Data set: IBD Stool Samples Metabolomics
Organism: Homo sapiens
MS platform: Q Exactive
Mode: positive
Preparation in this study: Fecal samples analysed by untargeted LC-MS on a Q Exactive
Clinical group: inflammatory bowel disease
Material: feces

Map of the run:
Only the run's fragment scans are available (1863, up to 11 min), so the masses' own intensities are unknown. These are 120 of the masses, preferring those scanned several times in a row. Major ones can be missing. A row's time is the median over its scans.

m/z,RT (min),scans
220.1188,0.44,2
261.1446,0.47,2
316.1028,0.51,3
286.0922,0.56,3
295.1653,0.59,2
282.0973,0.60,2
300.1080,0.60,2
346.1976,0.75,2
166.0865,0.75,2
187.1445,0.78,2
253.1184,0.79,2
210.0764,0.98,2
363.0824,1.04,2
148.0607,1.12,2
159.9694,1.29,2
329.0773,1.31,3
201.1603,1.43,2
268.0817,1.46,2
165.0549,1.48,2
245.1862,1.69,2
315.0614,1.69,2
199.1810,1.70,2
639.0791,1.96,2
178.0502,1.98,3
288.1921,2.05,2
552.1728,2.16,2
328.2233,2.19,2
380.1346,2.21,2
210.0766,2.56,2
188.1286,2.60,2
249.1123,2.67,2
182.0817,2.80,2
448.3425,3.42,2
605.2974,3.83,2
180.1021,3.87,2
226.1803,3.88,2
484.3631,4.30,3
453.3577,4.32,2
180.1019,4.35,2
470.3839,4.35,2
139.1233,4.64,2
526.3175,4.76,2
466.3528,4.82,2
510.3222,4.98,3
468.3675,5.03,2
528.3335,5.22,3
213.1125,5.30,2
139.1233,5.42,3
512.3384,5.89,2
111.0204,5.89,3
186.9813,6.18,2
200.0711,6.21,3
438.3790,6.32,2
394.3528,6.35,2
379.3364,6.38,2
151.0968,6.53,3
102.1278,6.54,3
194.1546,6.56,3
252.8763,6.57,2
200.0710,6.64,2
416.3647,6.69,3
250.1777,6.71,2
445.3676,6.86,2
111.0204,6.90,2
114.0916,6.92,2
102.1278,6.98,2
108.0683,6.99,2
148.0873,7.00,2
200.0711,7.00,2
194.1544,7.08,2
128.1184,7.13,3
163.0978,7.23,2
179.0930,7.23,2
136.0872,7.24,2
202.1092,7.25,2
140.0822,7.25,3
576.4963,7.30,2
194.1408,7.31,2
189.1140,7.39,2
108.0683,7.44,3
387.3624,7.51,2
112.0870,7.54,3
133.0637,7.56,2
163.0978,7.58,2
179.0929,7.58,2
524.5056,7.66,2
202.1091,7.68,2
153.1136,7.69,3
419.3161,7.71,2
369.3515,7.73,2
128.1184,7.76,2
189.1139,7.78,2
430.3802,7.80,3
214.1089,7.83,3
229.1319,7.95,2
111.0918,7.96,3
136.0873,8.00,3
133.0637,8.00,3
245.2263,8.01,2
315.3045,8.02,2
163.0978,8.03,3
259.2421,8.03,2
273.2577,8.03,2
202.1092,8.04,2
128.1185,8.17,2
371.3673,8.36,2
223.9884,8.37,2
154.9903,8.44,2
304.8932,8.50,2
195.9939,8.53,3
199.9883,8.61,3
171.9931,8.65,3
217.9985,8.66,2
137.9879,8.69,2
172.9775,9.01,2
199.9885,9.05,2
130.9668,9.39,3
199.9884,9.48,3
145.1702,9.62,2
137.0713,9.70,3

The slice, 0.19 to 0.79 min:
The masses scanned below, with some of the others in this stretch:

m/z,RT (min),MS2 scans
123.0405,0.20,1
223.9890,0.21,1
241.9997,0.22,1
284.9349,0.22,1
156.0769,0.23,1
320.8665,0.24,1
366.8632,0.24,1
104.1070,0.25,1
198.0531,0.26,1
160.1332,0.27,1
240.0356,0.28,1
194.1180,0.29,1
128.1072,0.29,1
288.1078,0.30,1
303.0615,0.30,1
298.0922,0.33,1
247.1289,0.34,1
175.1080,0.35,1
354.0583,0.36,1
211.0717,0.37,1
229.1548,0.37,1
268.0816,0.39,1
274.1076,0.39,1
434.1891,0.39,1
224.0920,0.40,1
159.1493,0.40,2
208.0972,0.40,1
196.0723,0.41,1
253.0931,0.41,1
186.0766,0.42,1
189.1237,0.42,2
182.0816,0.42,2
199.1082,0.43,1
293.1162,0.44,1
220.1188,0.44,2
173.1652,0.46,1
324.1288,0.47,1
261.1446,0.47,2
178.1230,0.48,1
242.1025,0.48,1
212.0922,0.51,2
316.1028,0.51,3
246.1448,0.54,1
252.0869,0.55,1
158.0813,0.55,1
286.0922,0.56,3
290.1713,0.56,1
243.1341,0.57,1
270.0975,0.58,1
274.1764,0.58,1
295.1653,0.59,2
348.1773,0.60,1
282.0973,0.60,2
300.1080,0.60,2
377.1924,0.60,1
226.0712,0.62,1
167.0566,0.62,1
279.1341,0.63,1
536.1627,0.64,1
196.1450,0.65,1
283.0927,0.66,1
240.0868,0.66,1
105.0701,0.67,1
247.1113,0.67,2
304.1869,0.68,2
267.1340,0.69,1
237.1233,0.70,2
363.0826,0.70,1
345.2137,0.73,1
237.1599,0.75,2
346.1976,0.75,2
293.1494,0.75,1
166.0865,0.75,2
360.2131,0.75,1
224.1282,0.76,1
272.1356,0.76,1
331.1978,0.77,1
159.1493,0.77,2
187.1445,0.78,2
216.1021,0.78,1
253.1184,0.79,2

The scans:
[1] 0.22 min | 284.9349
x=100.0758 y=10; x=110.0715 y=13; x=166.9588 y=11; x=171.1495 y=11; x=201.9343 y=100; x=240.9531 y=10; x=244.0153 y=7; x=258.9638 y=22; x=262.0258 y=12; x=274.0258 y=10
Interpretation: Unknown.

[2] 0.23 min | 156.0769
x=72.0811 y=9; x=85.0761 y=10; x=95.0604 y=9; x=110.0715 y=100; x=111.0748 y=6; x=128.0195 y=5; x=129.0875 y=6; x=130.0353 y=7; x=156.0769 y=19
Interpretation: [M+H]+ of C6H9N3O2, probably histidine, NC(Cc1c[nH]cn1)C(=O)O. Estimated probability 0.79. Likely class: Carboxylic acids and derivatives.
Structure candidates for C6H9N3O2 [M+H]+, most likely first: 79% histidine, NC(Cc1c[nH]cn1)C(=O)O; 21% something else
Fragment ions: 156.0769: precursor; 110.0715: C5H8N3+ histidine immonium; 95.0604: C5H7N2+ (CH3NO2 lost); 85.0761: C4H9N2+ (C2HNO2 lost); 72.0811: C4H10N+ (C2N2O2 lost)

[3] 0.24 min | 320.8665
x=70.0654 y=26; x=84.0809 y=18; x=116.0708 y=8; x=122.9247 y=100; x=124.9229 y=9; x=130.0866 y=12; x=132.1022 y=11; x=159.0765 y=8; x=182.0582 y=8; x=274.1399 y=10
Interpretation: Likely inorganic or metal-containing ion. A better scan would help confirm this. Estimated probability 0.73.

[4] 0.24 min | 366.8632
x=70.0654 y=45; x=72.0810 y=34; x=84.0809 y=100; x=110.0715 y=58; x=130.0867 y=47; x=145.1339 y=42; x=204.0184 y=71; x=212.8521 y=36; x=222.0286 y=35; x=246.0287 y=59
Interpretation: Likely inorganic or metal-containing ion. A better scan would help confirm this. Estimated probability 0.78.

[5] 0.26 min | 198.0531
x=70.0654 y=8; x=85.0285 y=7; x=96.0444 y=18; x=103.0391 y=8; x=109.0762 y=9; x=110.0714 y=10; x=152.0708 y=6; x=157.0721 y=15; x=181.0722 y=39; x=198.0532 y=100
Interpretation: Best ion formula, uncertain: C7H13KNO3+. Another ion of the same compound would help confirm this.

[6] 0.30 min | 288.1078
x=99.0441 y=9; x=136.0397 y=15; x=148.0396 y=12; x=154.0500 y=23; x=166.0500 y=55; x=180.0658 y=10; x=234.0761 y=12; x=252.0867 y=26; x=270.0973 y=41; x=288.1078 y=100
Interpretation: Ion C12H18NO7+, likely [M+H]+ of C12H17NO7; structure open. Estimated probability 0.99. Likely class: Benzene and substituted derivatives.
Fragment ions: 288.1078: precursor; 270.0973: C12H16NO6+ (H2O lost); 252.0867: C12H14NO5+ (2 H2O lost); 234.0761: C12H12NO4+ (3 H2O lost); 180.0658: C9H10NO3+ (C3H8O4 lost); 166.0500: C8H8NO3+ (C4H10O4 lost); 154.0500: C7H8NO3+ (C5H10O4 lost); 148.0396: C8H6NO2+; 136.0397: C7H6NO2+ (C5H12O5 lost); 99.0441: C5H7O2+ (C7H11NO5 lost)

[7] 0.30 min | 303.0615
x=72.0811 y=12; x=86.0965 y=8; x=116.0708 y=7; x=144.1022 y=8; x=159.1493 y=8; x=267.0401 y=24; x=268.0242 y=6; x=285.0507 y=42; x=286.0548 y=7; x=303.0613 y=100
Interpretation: Ion C14H11N2O6+, likely [M+H]+ of C14H10N2O6; structure open. Estimated probability 0.75.
Structure candidates for C14H10N2O6 [M+H]+, most likely first: 18% Olsalazine, O=C(O)c1cc(N=Nc2ccc(O)c(C(=O)O)c2)ccc1O; 3% 4-(hydroxyamino)-5-nitrosoanthracene-1,8,9,10-tetrol, O=Nc1ccc(O)c2c(O)c3c(O)ccc(NO)c3c(O)c12; 3% Nc1c(C(=O)O)c2nc3c(C(O)O)cccc3oc-2cc1=O (in silico); 76% something else
Fragment ions: 303.0613: precursor; 285.0507: C14H9N2O5+ (H2O lost)

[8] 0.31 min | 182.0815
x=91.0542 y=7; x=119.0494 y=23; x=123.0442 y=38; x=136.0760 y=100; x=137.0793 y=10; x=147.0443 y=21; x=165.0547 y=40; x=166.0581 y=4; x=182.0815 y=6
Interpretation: Putatively Tyrosine (C9H11NO3, [M+H]+): NC(Cc1ccc(O)cc1)C(=O)O. Class: Carboxylic acids and derivatives.
Fragment ions: 182.0815: precursor; 165.0547: C9H9O3+ (NH3 lost); 147.0443: C9H7O2+ (H2O + NH3 lost); 136.0760: C8H10NO+ (CH2O2 lost); 123.0442: C7H7O2+ (C2H5NO lost); 119.0494: C8H7O+ (CH5NO2 lost); 91.0542: C7H7+ (C2H5NO3 lost)

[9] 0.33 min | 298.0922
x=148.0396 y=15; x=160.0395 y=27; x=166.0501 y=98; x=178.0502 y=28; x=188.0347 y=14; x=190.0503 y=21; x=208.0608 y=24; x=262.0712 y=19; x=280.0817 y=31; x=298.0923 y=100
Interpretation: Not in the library, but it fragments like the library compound (CC(O)(CC(Nc1cc(C(=O)O)ccc1O)C(=O)O)C(=O)O) offset by -15.9949 = -O. Formula C13H15NO7, [M+H]+. The link is tentative.
Fragment ions: 298.0923: precursor; 280.0817: C13H14NO6+ (H2O lost); 262.0712: C13H12NO5+ (2 H2O lost); 208.0608: C10H10NO4+ (C3H6O3 lost); 190.0503: C10H8NO3+ (C3H8O4 lost); 178.0502: C9H8NO3+ (C4H8O4 lost); 166.0501: C8H8NO3+ (C5H8O4 lost); 160.0395: C9H6NO2+ (C4H10O5 lost); 148.0396: C8H6NO2+ (C5H10O5 lost)

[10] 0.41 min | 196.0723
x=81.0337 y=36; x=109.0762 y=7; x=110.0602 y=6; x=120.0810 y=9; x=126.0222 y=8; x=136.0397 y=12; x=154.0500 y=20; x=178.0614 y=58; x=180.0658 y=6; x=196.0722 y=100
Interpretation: Ion C8H10N3O3+, likely [M+H]+ of C8H9N3O3; structure open. Estimated probability 0.80.
Fragment ions: 196.0722: precursor; 178.0614: C8H8N3O2+ (H2O lost); 154.0500: C7H8NO3+ (CH2N2 lost); 136.0397: C7H6NO2+ (CH4N2O lost); 110.0602: C6H8NO+ (C2H2N2O2 lost); 109.0762: C6H9N2+ (C2HNO3 lost); 81.0337: C5H5O+ (C3H5N3O2 lost)

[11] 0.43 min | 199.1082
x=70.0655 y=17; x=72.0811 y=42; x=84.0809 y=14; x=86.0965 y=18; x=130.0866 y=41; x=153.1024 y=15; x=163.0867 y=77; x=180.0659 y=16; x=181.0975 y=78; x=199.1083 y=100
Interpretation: Comes out with scan 8, and the two masses fit one molecule, C9H11NO3, as [M+H]+ there and [M+NH4]+ here. The ion is then C9H15N2O3+.
Structure candidates for C9H14N2O3 [M+H]+, most likely first: 8% 2-Methyl-3-(2',3',4'-trihydroxybutyl)pyrazine, Cc1nccnc1CC(O)C(O)CO; 4% 4-(6-methylpyrazin-2-yl)butane-1,2,3-triol, Cc1cncc(CC(O)C(O)CO)n1; 88% something else
Fragment ions: 199.1083: precursor; 181.0975: C9H13N2O2+ (H2O lost); 163.0867: C9H11N2O+ (2 H2O lost); 153.1024: C8H13N2O+ (CH2O2 lost); 130.0866: C6H12NO2+ (C3H3NO lost); 86.0965: C5H12N+ (C4H3NO3 lost); 84.0809: C5H10N+ (C4H5NO3 lost); 72.0811: C4H10N+ (C5H5NO3 lost); 70.0655: C4H8N+ (C5H7NO3 lost)

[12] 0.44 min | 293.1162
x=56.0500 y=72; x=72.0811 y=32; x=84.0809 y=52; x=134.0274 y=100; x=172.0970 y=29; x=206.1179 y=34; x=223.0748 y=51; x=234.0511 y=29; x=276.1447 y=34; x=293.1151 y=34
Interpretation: Ion C11H21N2O5S+, likely [M+H]+ of C11H20N2O5S; structure open. Estimated probability 0.96. Likely class: Carboxylic acids and derivatives.
Structure candidates for C11H20N2O5S [M+H]+, most likely first: 22% CCCC(=O)NC(CCSCC(N)C(=O)O)C(=O)O (in silico); 78% something else
Fragment ions: 293.1151: precursor; 223.0748: C7H15N2O4S+ (C4H6O lost); 172.0970: C8H14NO3+ (C3H7NO2S lost); 134.0274: C4H8NO2S+ (C7H13NO3 lost); 84.0809: C5H10N+; 72.0811: C4H10N+; 56.0500: C3H6N+

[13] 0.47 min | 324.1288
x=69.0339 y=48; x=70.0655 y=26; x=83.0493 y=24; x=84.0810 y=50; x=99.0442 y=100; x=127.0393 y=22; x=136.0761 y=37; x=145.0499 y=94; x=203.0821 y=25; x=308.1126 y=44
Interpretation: Ion formula C12H22NO9+; adduct and structure open. Estimated probability 0.93.
Fragment ions: 145.0499: C6H9O4+ (C6H13NO5 lost); 127.0393: C6H7O3+ (C6H15NO6 lost); 99.0442: C5H7O2+; 83.0493: C5H7O+; 69.0339: C4H5O+

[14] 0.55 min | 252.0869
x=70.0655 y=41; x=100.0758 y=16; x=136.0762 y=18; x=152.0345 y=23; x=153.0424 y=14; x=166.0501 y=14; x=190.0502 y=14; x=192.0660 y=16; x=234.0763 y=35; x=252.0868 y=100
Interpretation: Ion formula C12H14NO5+; adduct and structure open. Estimated probability 0.99.
Fragment ions: 252.0868: precursor; 234.0763: C12H12NO4+ (H2O lost); 192.0660: C10H10NO3+ (C2H4O2 lost); 190.0502: C10H8NO3+ (C2H6O2 lost); 166.0501: C8H8NO3+ (C4H6O2 lost); 153.0424: C7H7NO3+•; 152.0345: C7H6NO3+ (C5H8O2 lost); 136.0762: C8H10NO+ (C4H4O4 lost); 100.0758: C5H10NO+ (C7H4O4 lost); 70.0655: C4H8N+ (C8H6O5 lost)

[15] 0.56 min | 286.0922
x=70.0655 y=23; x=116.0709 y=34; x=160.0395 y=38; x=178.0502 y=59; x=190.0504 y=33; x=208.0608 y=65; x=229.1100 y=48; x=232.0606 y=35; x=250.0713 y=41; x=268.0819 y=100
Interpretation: Ion C12H16NO7+, likely [M+H]+ of C12H15NO7; structure open. Estimated probability 0.95.
Fragment ions: 268.0819: C12H14NO6+ (H2O lost); 250.0713: C12H12NO5+ (2 H2O lost); 232.0606: C12H10NO4+ (3 H2O lost); 208.0608: C10H10NO4+ (C2H6O3 lost); 190.0504: C10H8NO3+; 178.0502: C9H8NO3+ (C3H8O4 lost); 160.0395: C9H6NO2+; 116.0709: C5H10NO2+ (C7H6O5 lost); 70.0655: C4H8N+

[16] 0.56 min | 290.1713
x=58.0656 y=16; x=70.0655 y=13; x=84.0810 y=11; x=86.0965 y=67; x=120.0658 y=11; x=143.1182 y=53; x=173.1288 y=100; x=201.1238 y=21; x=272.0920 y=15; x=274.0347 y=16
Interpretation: Ion C12H24N3O5+, likely [M+H]+ of C12H23N3O5; structure open. Estimated probability 0.95. Likely class: Carboxylic acids and derivatives.
Structure candidates for C12H23N3O5 [M+H]+, most likely first: 8% Leu-Ser-Ala, CC(C)CC(N)C(=O)NC(CO)C(=O)NC(C)C(=O)O; 7% Ser-Leu-Ala, CC(C)CC(NC(=O)C(N)CO)C(=O)NC(C)C(=O)O; 6% Gly-Leu-Thr, CC(C)CC(NC(=O)CN)C(=O)NC(C(=O)O)C(C)O; 79% something else
Fragment ions: 201.1238: C9H17N2O3+ (C3H7NO2 lost); 173.1288: C8H17N2O2+ (C4H7NO3 lost); 143.1182: C7H15N2O+ (C5H9NO4 lost); 120.0658: C4H10NO3+ (C8H14N2O2 lost); 86.0965: C5H12N+; 84.0810: C5H10N+; 70.0655: C4H8N+; 58.0656: C3H8N+

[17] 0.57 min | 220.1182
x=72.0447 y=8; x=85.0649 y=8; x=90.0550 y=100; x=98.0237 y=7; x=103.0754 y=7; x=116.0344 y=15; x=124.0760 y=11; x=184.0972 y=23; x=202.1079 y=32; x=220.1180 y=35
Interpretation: pantothenic acid, C9H17NO5, [M+H]+, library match (level 2). SMILES CC(C)(CO)C(O)C(=O)NCCC(=O)O. Belongs to Organic oxygen compounds > Organooxygen compounds.
Fragment ions: 220.1180: precursor; 202.1079: C9H16NO4+ (H2O lost); 184.0972: C9H14NO3+ (2 H2O lost); 124.0760: C7H10NO+; 116.0344: C4H6NO3+ (piece *C(=O)NCCC(=O)O); 103.0754: C5H11O2+ (piece *C(O)C(C)(C)CO); 98.0237: C4H4NO2+; 90.0550: C3H8NO2+ (C6H10O3 lost); 85.0649: C5H9O+ (C4H9NO4 lost); 72.0447: C3H6NO+ (C6H12O4 lost)

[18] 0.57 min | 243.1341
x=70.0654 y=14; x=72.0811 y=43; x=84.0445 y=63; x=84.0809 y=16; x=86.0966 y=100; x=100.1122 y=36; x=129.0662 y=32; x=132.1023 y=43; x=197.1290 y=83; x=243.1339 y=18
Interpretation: Level 3: related to the [M+H]+ ion of Pyroglutamylvaline, CC(C)C(NC(=O)C1CCC(=O)N1)C(=O)O, with +CH2 (+14.0157 Da). Ion C11H19N2O4+, neutral C11H18N2O4. The link is tentative.
Fragment ions: 243.1339: precursor; 197.1290: C10H17N2O2+ (CH2O2 lost); 132.1023: C6H14NO2+ (C5H5NO2 lost); 129.0662: C5H9N2O2+ (C6H10O2 lost); 100.1122: C6H14N+ (C5H5NO4 lost); 86.0966: C5H12N+ (C6H7NO4 lost); 84.0809: C5H10N+ (C6H9NO4 lost); 84.0445: C4H6NO+ (C7H13NO3 lost); 72.0811: C4H10N+ (C7H9NO4 lost); 70.0654: C4H8N+ (C7H11NO4 lost)

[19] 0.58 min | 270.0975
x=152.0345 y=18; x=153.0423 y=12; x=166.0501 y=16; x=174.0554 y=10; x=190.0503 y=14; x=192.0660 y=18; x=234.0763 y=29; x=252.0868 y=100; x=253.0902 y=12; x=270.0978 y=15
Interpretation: Ion C12H16NO6+, likely [M+H]+ of C12H15NO6; structure open. Estimated probability 0.97.
Fragment ions: 270.0978: precursor; 252.0868: C12H14NO5+ (H2O lost); 234.0763: C12H12NO4+ (2 H2O lost); 192.0660: C10H10NO3+ (C2H6O3 lost); 190.0503: C10H8NO3+; 174.0554: C10H8NO2+; 166.0501: C8H8NO3+ (C4H8O3 lost); 153.0423: C7H7NO3+•; 152.0345: C7H6NO3+ (C5H10O3 lost)

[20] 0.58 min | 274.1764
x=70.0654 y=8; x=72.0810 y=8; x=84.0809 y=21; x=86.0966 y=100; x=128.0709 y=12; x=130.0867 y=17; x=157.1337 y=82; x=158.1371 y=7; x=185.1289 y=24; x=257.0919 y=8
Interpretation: Ion C12H24N3O4+, likely [M+H]+ of C12H23N3O4; structure open. Estimated probability 0.95. Likely class: Polypeptides.
Structure candidates for C12H23N3O4 [M+H]+, most likely first: 15% Ile-Ala-Ala, CCC(C)C(N)C(=O)NC(C)C(=O)NC(C)C(=O)O; 11% Leu-Ala-Ala, CC(C)CC(N)C(=O)NC(C)C(=O)NC(C)C(=O)O; 74% something else
Fragment ions: 185.1289: C9H17N2O2+ (C3H7NO2 lost); 157.1337: C8H17N2O+ (C4H7NO3 lost); 130.0867: C6H12NO2+ (C6H12N2O2 lost); 128.0709: C6H10NO2+ (C6H14N2O2 lost); 86.0966: C5H12N+ (C7H12N2O4 lost); 84.0809: C5H10N+ (C7H14N2O4 lost); 72.0810: C4H10N+; 70.0654: C4H8N+

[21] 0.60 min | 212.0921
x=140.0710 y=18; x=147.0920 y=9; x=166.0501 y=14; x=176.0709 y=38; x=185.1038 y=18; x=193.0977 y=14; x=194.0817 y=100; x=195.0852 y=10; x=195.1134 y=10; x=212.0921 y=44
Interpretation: Ion C10H14NO4+, likely [M+H]+ of C10H13NO4; structure open. Estimated probability 0.94.
Structure candidates for C10H13NO4 [M+H]+, most likely first: 15% CC(O)CNc1cc(C(=O)O)ccc1O; 5% CC(CO)Nc1cc(C(=O)O)ccc1O; 80% something else
Fragment ions: 212.0921: precursor; 194.0817: C10H12NO3+ (H2O lost); 176.0709: C10H10NO2+ (2 H2O lost); 166.0501: C8H8NO3+ (C2H6O lost); 140.0710: C7H10NO2+ (C3H4O2 lost)

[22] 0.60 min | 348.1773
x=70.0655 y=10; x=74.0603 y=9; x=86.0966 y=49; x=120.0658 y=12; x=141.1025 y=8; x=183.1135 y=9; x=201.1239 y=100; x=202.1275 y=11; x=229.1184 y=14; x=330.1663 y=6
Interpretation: Ion C14H26N3O7+, likely [M+H]+ of C14H25N3O7; structure open. Estimated probability 0.98. Likely class: Polypeptides.
Structure candidates for C14H25N3O7 [M+H]+, most likely first: 13% Asp-Leu-Thr, CC(C)CC(NC(=O)C(N)CC(=O)O)C(=O)NC(C(=O)O)C(C)O; 7% Asp-Ile-Thr, CCC(C)C(NC(=O)C(N)CC(=O)O)C(=O)NC(C(=O)O)C(C)O; 80% something else
Fragment ions: 330.1663: C14H24N3O6+ (H2O lost); 229.1184: C10H17N2O4+ (C4H9NO3 lost); 201.1239: C9H17N2O3+ (C5H9NO4 lost); 183.1135: C9H15N2O2+ (C5H11NO5 lost); 141.1025: C7H13N2O+; 120.0658: C4H10NO3+; 86.0966: C5H12N+; 74.0603: C3H8NO+; 70.0655: C4H8N+

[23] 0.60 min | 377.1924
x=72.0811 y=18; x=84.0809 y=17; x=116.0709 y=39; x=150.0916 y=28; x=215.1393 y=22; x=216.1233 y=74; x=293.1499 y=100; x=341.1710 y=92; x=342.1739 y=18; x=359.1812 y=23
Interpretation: Ion C16H29N2O8+, likely [M+H]+ of C16H28N2O8; structure open. Estimated probability 0.89. Likely class: Carboxylic acids and derivatives.
Structure candidates for C16H28N2O8 [M+H]+, most likely first: 9% CC(C)C(NCC(=O)C(O)C(O)C(O)CO)C(=O)N1CCCC1C(=O)O (in silico); 5% CC(C)C(NCC1(O)OC(CO)C(O)C1O)C(=O)N1CCCC1C(=O)O (in silico); 86% something else
Fragment ions: 359.1812: C16H27N2O7+ (H2O lost); 341.1710: C16H25N2O6+ (2 H2O lost); 293.1499: C15H21N2O4+; 216.1233: C10H18NO4+ (C6H11NO4 lost); 215.1393: C10H19N2O3+ (C6H10O5 lost); 150.0916: C9H12NO+; 116.0709: C5H10NO2+; 84.0809: C5H10N+; 72.0811: C4H10N+

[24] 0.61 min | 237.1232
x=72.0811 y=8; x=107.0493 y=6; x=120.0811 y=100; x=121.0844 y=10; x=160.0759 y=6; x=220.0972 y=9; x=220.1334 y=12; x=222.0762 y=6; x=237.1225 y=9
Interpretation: Ion C12H17N2O3+, likely [M+H]+ of C12H16N2O3; structure open. Estimated probability 0.93.
Fragment ions: 237.1225: precursor; 220.0972: C12H14NO3+ (NH3 lost); 160.0759: C10H10NO+ (C2H7NO2 lost); 120.0811: C8H10N+ (C4H7NO3 lost); 107.0493: C7H7O+ (C5H10N2O2 lost); 72.0811: C4H10N+ (C8H7NO3 lost)

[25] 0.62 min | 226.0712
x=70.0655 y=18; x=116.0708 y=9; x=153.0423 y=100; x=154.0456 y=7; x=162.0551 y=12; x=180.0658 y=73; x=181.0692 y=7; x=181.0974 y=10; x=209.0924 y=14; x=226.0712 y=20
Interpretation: Ion C10H12NO5+, likely [M+H]+ of C10H11NO5; structure open. Estimated probability 0.99. Likely class: Carboxylic acids and derivatives.
Fragment ions: 226.0712: precursor; 180.0658: C9H10NO3+ (CH2O2 lost); 162.0551: C9H8NO2+ (CH2O2 + H2O lost); 153.0423: C7H7NO3+•; 70.0655: C4H8N+ (C6H4O5 lost)

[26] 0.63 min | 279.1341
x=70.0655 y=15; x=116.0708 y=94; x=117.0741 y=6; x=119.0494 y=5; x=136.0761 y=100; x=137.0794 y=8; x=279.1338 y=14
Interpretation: Level 2: tyrosyl-proline | C14H18N2O4 | [M+H]+ | NC(Cc1ccc(O)cc1)C(=O)N1CCCC1C(=O)O. Compound class: Carboxylic acids and derivatives.
Fragment ions: 279.1338: precursor; 136.0761: C8H10NO+ tyrosine immonium; 119.0494: C8H7O+ (C6H12N2O3 lost); 116.0708: C5H10NO2+ (piece *N1CCCC1C(=O)O); 70.0655: C4H8N+ pyrrolinium (proline/pyrrolidine immonium)

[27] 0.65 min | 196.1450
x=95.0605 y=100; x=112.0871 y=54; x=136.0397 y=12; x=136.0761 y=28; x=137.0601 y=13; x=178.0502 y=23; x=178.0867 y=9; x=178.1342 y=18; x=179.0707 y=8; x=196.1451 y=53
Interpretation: Ion C10H18N3O+, likely [M+H]+ of C10H17N3O; structure open. Estimated probability 0.96. Likely class: Fatty Acyls.
Fragment ions: 196.1451: precursor; 178.1342: C10H16N3+ (H2O lost); 136.0761: C8H10NO+ (C2H8N2 lost); 112.0871: C5H10N3+ (C5H8O lost); 95.0605: C5H7N2+ (C5H11NO lost)

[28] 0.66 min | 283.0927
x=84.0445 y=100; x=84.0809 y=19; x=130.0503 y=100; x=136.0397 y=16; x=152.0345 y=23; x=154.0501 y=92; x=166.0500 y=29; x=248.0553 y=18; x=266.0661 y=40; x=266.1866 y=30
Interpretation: Ion C12H15N2O6+, likely [M+H]+ of C12H14N2O6; structure open. Estimated probability 0.93. Likely class: Carboxylic acids and derivatives.
Structure candidates for C12H14N2O6 [M+H]+, most likely first: 6% NC(CCC(=O)Nc1ccc(O)c(C(=O)O)c1)C(=O)O; 4% NC(CCC(=O)Nc1cc(C(=O)O)ccc1O)C(=O)O (in silico); 90% something else
Fragment ions: 266.0661: C12H12NO6+ (NH3 lost); 248.0553: C12H10NO5+ (H2O + NH3 lost); 166.0500: C8H8NO3+ (C4H7NO3 lost); 154.0501: C7H8NO3+ (C5H7NO3 lost); 152.0345: C7H6NO3+ (C5H9NO3 lost); 136.0397: C7H6NO2+ (C5H9NO4 lost); 130.0503: C5H8NO3+ (C7H7NO3 lost); 84.0809: C5H10N+ (C7H5NO6 lost); 84.0445: C4H6NO+ (C8H9NO5 lost)

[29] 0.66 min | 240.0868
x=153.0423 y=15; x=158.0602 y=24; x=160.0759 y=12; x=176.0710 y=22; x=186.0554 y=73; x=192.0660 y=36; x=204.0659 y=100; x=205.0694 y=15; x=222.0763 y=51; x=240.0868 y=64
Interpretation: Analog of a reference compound (O=C(O)c1cccc(O)c1NCC(O)CO); mass difference +12.0000, +C. Likely C11H13NO5, observed as [M+H]+. The formula is firmer than the structure.
Fragment ions: 240.0868: precursor; 222.0763: C11H12NO4+ (H2O lost); 204.0659: C11H10NO3+ (2 H2O lost); 192.0660: C10H10NO3+ (CH4O2 lost); 186.0554: C11H8NO2+ (3 H2O lost); 176.0710: C10H10NO2+ (CH2O2 + H2O lost); 160.0759: C10H10NO+ (CH4O4 lost); 158.0602: C10H8NO+

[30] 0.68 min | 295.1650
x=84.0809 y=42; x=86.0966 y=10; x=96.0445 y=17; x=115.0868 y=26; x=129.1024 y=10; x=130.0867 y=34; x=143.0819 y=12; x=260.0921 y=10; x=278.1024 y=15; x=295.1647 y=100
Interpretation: Ion C15H23N2O4+, likely [M+H]+ of C15H22N2O4; structure open. Estimated probability 0.79. Likely class: Carboxylic acids and derivatives.
Fragment ions: 295.1647: precursor; 143.0819: C6H11N2O2+ (C9H12O2 lost); 130.0867: C6H12NO2+ (C9H11NO2 lost); 129.1024: C6H13N2O+ (C9H10O3 lost); 115.0868: C5H11N2O+ (C10H12O3 lost); 96.0445: C5H6NO+ (C10H17NO3 lost); 86.0966: C5H12N+; 84.0809: C5H10N+

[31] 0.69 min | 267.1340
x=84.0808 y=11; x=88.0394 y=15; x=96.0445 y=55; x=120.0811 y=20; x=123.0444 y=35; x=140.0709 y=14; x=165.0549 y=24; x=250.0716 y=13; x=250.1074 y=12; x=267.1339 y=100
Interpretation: Ion C13H19N2O4+, likely [M+H]+ of C13H18N2O4; structure open. Estimated probability 0.73.
Structure candidates for C13H18N2O4 [M+H]+, most likely first: 41% 2-(4-aminobutanoylamino)-3-(4-hydroxyphenyl)propanoic acid, NCCCC(=O)NC(Cc1ccc(O)cc1)C(=O)O; 14% CC(CC(N)=O)NC(Cc1ccc(O)cc1)C(=O)O; 45% something else
Fragment ions: 267.1339: precursor; 250.1074: C13H16NO4+ (NH3 lost); 165.0549: C9H9O3+ (C4H10N2O lost); 140.0709: C7H10NO2+ (C6H9NO2 lost); 123.0444: C7H7O2+ (C6H12N2O2 lost); 120.0811: C8H10N+ (C5H9NO4 lost); 96.0445: C5H6NO+ (C8H13NO3 lost); 88.0394: C3H6NO2+ (C10H13NO2 lost); 84.0808: C5H10N+ (C8H9NO4 lost)

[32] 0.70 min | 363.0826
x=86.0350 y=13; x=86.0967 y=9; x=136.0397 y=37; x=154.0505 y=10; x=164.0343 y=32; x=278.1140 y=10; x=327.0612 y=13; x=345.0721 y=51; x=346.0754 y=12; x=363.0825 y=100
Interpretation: Best ion formula, uncertain: C16H15N2O8+. Estimated probability 0.64.
Fragment ions: 363.0825: precursor; 345.0721: C16H13N2O7+ (H2O lost); 327.0612: C16H11N2O6+ (2 H2O lost); 164.0343: C8H6NO3+ (C8H9NO5 lost); 154.0505: C7H8NO3+; 136.0397: C7H6NO2+

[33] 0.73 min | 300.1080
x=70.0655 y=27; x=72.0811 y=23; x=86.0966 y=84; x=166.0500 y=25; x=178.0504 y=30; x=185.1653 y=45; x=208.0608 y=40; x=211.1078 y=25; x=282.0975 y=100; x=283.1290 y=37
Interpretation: Ion C13H18NO7+, likely [M+H]+ of C13H17NO7; structure open. Estimated probability 0.93.
Structure candidates for C13H17NO7 [M+H]+, most likely first: 5% CC1OC(Nc2ccc(O)c(C(=O)O)c2)C(O)C(O)C1O (in silico); 3% CC1OC(ONc2ccccc2C(=O)O)C(O)C(O)C1O; 3% CC1OC(ONc2cccc(C(=O)O)c2)C(O)C(O)C1O; 89% something else
Fragment ions: 282.0975: C13H16NO6+ (H2O lost); 208.0608: C10H10NO4+ (C3H8O3 lost); 178.0504: C9H8NO3+ (C4H10O4 lost); 166.0500: C8H8NO3+ (C5H10O4 lost); 86.0966: C5H12N+; 72.0811: C4H10N+; 70.0655: C4H8N+

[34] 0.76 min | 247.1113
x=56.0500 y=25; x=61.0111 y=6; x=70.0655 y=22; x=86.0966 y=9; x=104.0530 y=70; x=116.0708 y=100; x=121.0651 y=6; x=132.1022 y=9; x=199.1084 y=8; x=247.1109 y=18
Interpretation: Likely Methionylproline, CSCCC(N)C(=O)N1CCCC1C(=O)O or a close isomer (C10H18N2O3S, [M+H]+). Estimated probability 0.74. Likely class: Carboxylic acids and derivatives.
Fragment ions: 247.1109: precursor; 199.1084: C9H15N2O3+ (CH4S lost); 132.1022: C6H14NO2+ (C4H5NOS lost); 121.0651: C8H9O+; 116.0708: C5H10NO2+ (C5H9NOS lost); 104.0530: C4H10NS+ (C6H9NO3 lost); 86.0966: C5H12N+ (C5H7NO3S lost); 70.0655: C4H8N+ (C6H11NO3S lost); 61.0111: C2H5S+ (C8H14N2O3 lost); 56.0500: C3H6N+ (C7H13NO3S lost)

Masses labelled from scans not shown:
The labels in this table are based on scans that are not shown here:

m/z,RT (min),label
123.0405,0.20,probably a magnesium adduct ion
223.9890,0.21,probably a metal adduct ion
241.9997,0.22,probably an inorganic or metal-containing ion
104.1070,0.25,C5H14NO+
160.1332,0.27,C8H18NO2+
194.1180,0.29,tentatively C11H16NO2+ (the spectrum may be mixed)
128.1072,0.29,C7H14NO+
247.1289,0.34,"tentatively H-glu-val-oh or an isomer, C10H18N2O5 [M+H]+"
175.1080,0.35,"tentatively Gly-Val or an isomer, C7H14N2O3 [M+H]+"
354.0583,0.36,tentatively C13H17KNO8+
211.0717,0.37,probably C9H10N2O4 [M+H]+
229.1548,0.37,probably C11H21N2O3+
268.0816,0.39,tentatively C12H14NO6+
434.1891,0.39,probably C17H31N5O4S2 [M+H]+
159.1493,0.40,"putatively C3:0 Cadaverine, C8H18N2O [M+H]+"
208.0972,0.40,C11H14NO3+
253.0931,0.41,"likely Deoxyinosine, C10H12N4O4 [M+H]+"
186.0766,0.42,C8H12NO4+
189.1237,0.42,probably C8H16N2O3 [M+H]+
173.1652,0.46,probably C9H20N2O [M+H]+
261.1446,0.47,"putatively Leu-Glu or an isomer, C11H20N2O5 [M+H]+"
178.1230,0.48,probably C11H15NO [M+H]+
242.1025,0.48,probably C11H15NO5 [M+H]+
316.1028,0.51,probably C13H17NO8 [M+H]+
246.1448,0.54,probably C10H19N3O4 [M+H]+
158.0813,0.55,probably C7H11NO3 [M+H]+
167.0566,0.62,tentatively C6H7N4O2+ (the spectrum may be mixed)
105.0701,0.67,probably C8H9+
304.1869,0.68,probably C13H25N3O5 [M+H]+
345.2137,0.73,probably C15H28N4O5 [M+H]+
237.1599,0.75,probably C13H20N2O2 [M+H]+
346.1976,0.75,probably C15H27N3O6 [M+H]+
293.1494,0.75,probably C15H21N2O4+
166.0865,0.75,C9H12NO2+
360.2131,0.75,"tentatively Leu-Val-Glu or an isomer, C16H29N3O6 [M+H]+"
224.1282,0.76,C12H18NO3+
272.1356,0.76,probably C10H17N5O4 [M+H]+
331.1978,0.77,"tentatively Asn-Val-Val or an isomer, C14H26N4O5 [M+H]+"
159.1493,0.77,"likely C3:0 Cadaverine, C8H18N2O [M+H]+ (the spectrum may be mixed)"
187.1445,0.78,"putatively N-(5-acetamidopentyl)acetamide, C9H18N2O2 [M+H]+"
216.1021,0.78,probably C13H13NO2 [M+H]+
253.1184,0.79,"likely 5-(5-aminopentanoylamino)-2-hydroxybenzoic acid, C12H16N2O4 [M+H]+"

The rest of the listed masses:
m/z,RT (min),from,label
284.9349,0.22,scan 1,unassigned
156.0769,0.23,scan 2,"likely histidine, C6H9N3O2 [M+H]+"
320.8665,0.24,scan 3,probably an inorganic or metal-containing ion
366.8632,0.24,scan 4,probably an inorganic or metal-containing ion
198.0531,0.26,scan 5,tentatively C7H13KNO3+
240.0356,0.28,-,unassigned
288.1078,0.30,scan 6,probably C12H17NO7 [M+H]+
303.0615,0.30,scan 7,probably C14H10N2O6 [M+H]+
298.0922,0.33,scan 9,probably C13H15NO7 [M+H]+
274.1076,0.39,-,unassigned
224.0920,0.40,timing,probably [M+H-H2O]+ of the molecule that gives 242.1025 (C11H15NO5)
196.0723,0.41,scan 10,probably C8H9N3O3 [M+H]+
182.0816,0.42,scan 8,"putatively Tyrosine, C9H11NO3 [M+H]+"
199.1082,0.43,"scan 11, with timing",probably [M+NH4]+ of the molecule that gives 182.0816 (putatively Tyrosine)
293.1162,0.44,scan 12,probably C11H20N2O5S [M+H]+
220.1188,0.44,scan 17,"putatively pantothenic acid, C9H17NO5 [M+H]+"
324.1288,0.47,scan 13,C12H22NO9+
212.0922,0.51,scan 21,probably C10H13NO4 [M+H]+
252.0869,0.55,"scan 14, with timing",probably [M+H-H2O]+ of the molecule that gives 270.0975 (C12H15NO6)
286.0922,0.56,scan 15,probably C12H15NO7 [M+H]+
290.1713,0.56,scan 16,probably C12H23N3O5 [M+H]+
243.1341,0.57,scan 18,probably C11H18N2O4 [M+H]+
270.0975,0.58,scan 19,probably C12H15NO6 [M+H]+
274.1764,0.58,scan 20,probably C12H23N3O4 [M+H]+
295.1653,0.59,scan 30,probably C15H22N2O4 [M+H]+
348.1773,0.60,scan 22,probably C14H25N3O7 [M+H]+
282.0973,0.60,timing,probably [M+H-H2O]+ of the molecule that gives 300.1080 (C13H17NO7)
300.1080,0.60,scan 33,probably C13H17NO7 [M+H]+
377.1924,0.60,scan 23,probably C16H28N2O8 [M+H]+
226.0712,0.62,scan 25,probably C10H11NO5 [M+H]+
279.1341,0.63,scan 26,"putatively tyrosyl-proline, C14H18N2O4 [M+H]+"
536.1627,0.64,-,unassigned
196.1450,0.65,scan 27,probably C10H17N3O [M+H]+
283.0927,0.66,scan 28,probably C12H14N2O6 [M+H]+
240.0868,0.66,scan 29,probably C11H13NO5 [M+H]+
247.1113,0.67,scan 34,"likely Methionylproline or an isomer, C10H18N2O3S [M+H]+"
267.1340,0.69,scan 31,probably C13H18N2O4 [M+H]+
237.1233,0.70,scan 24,probably C12H16N2O3 [M+H]+
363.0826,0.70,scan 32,tentatively C16H15N2O8+

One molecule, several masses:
- At 0.42 min, 2 masses probably come from one molecule, putatively Tyrosine (C9H11NO3): 182.0816 [M+H]+ and 199.1082 [M+NH4]+.
- At 0.48 min, 2 masses probably come from one molecule, C11H15NO5: 242.1025 [M+H]+ and 224.0920 [M+H-H2O]+.
- At 0.58 min, 2 masses probably come from one molecule, C12H15NO6: 270.0975 [M+H]+ and 252.0869 [M+H-H2O]+.
- At 0.60 min, 2 masses probably come from one molecule, C13H17NO7: 300.1080 [M+H]+ and 282.0973 [M+H-H2O]+.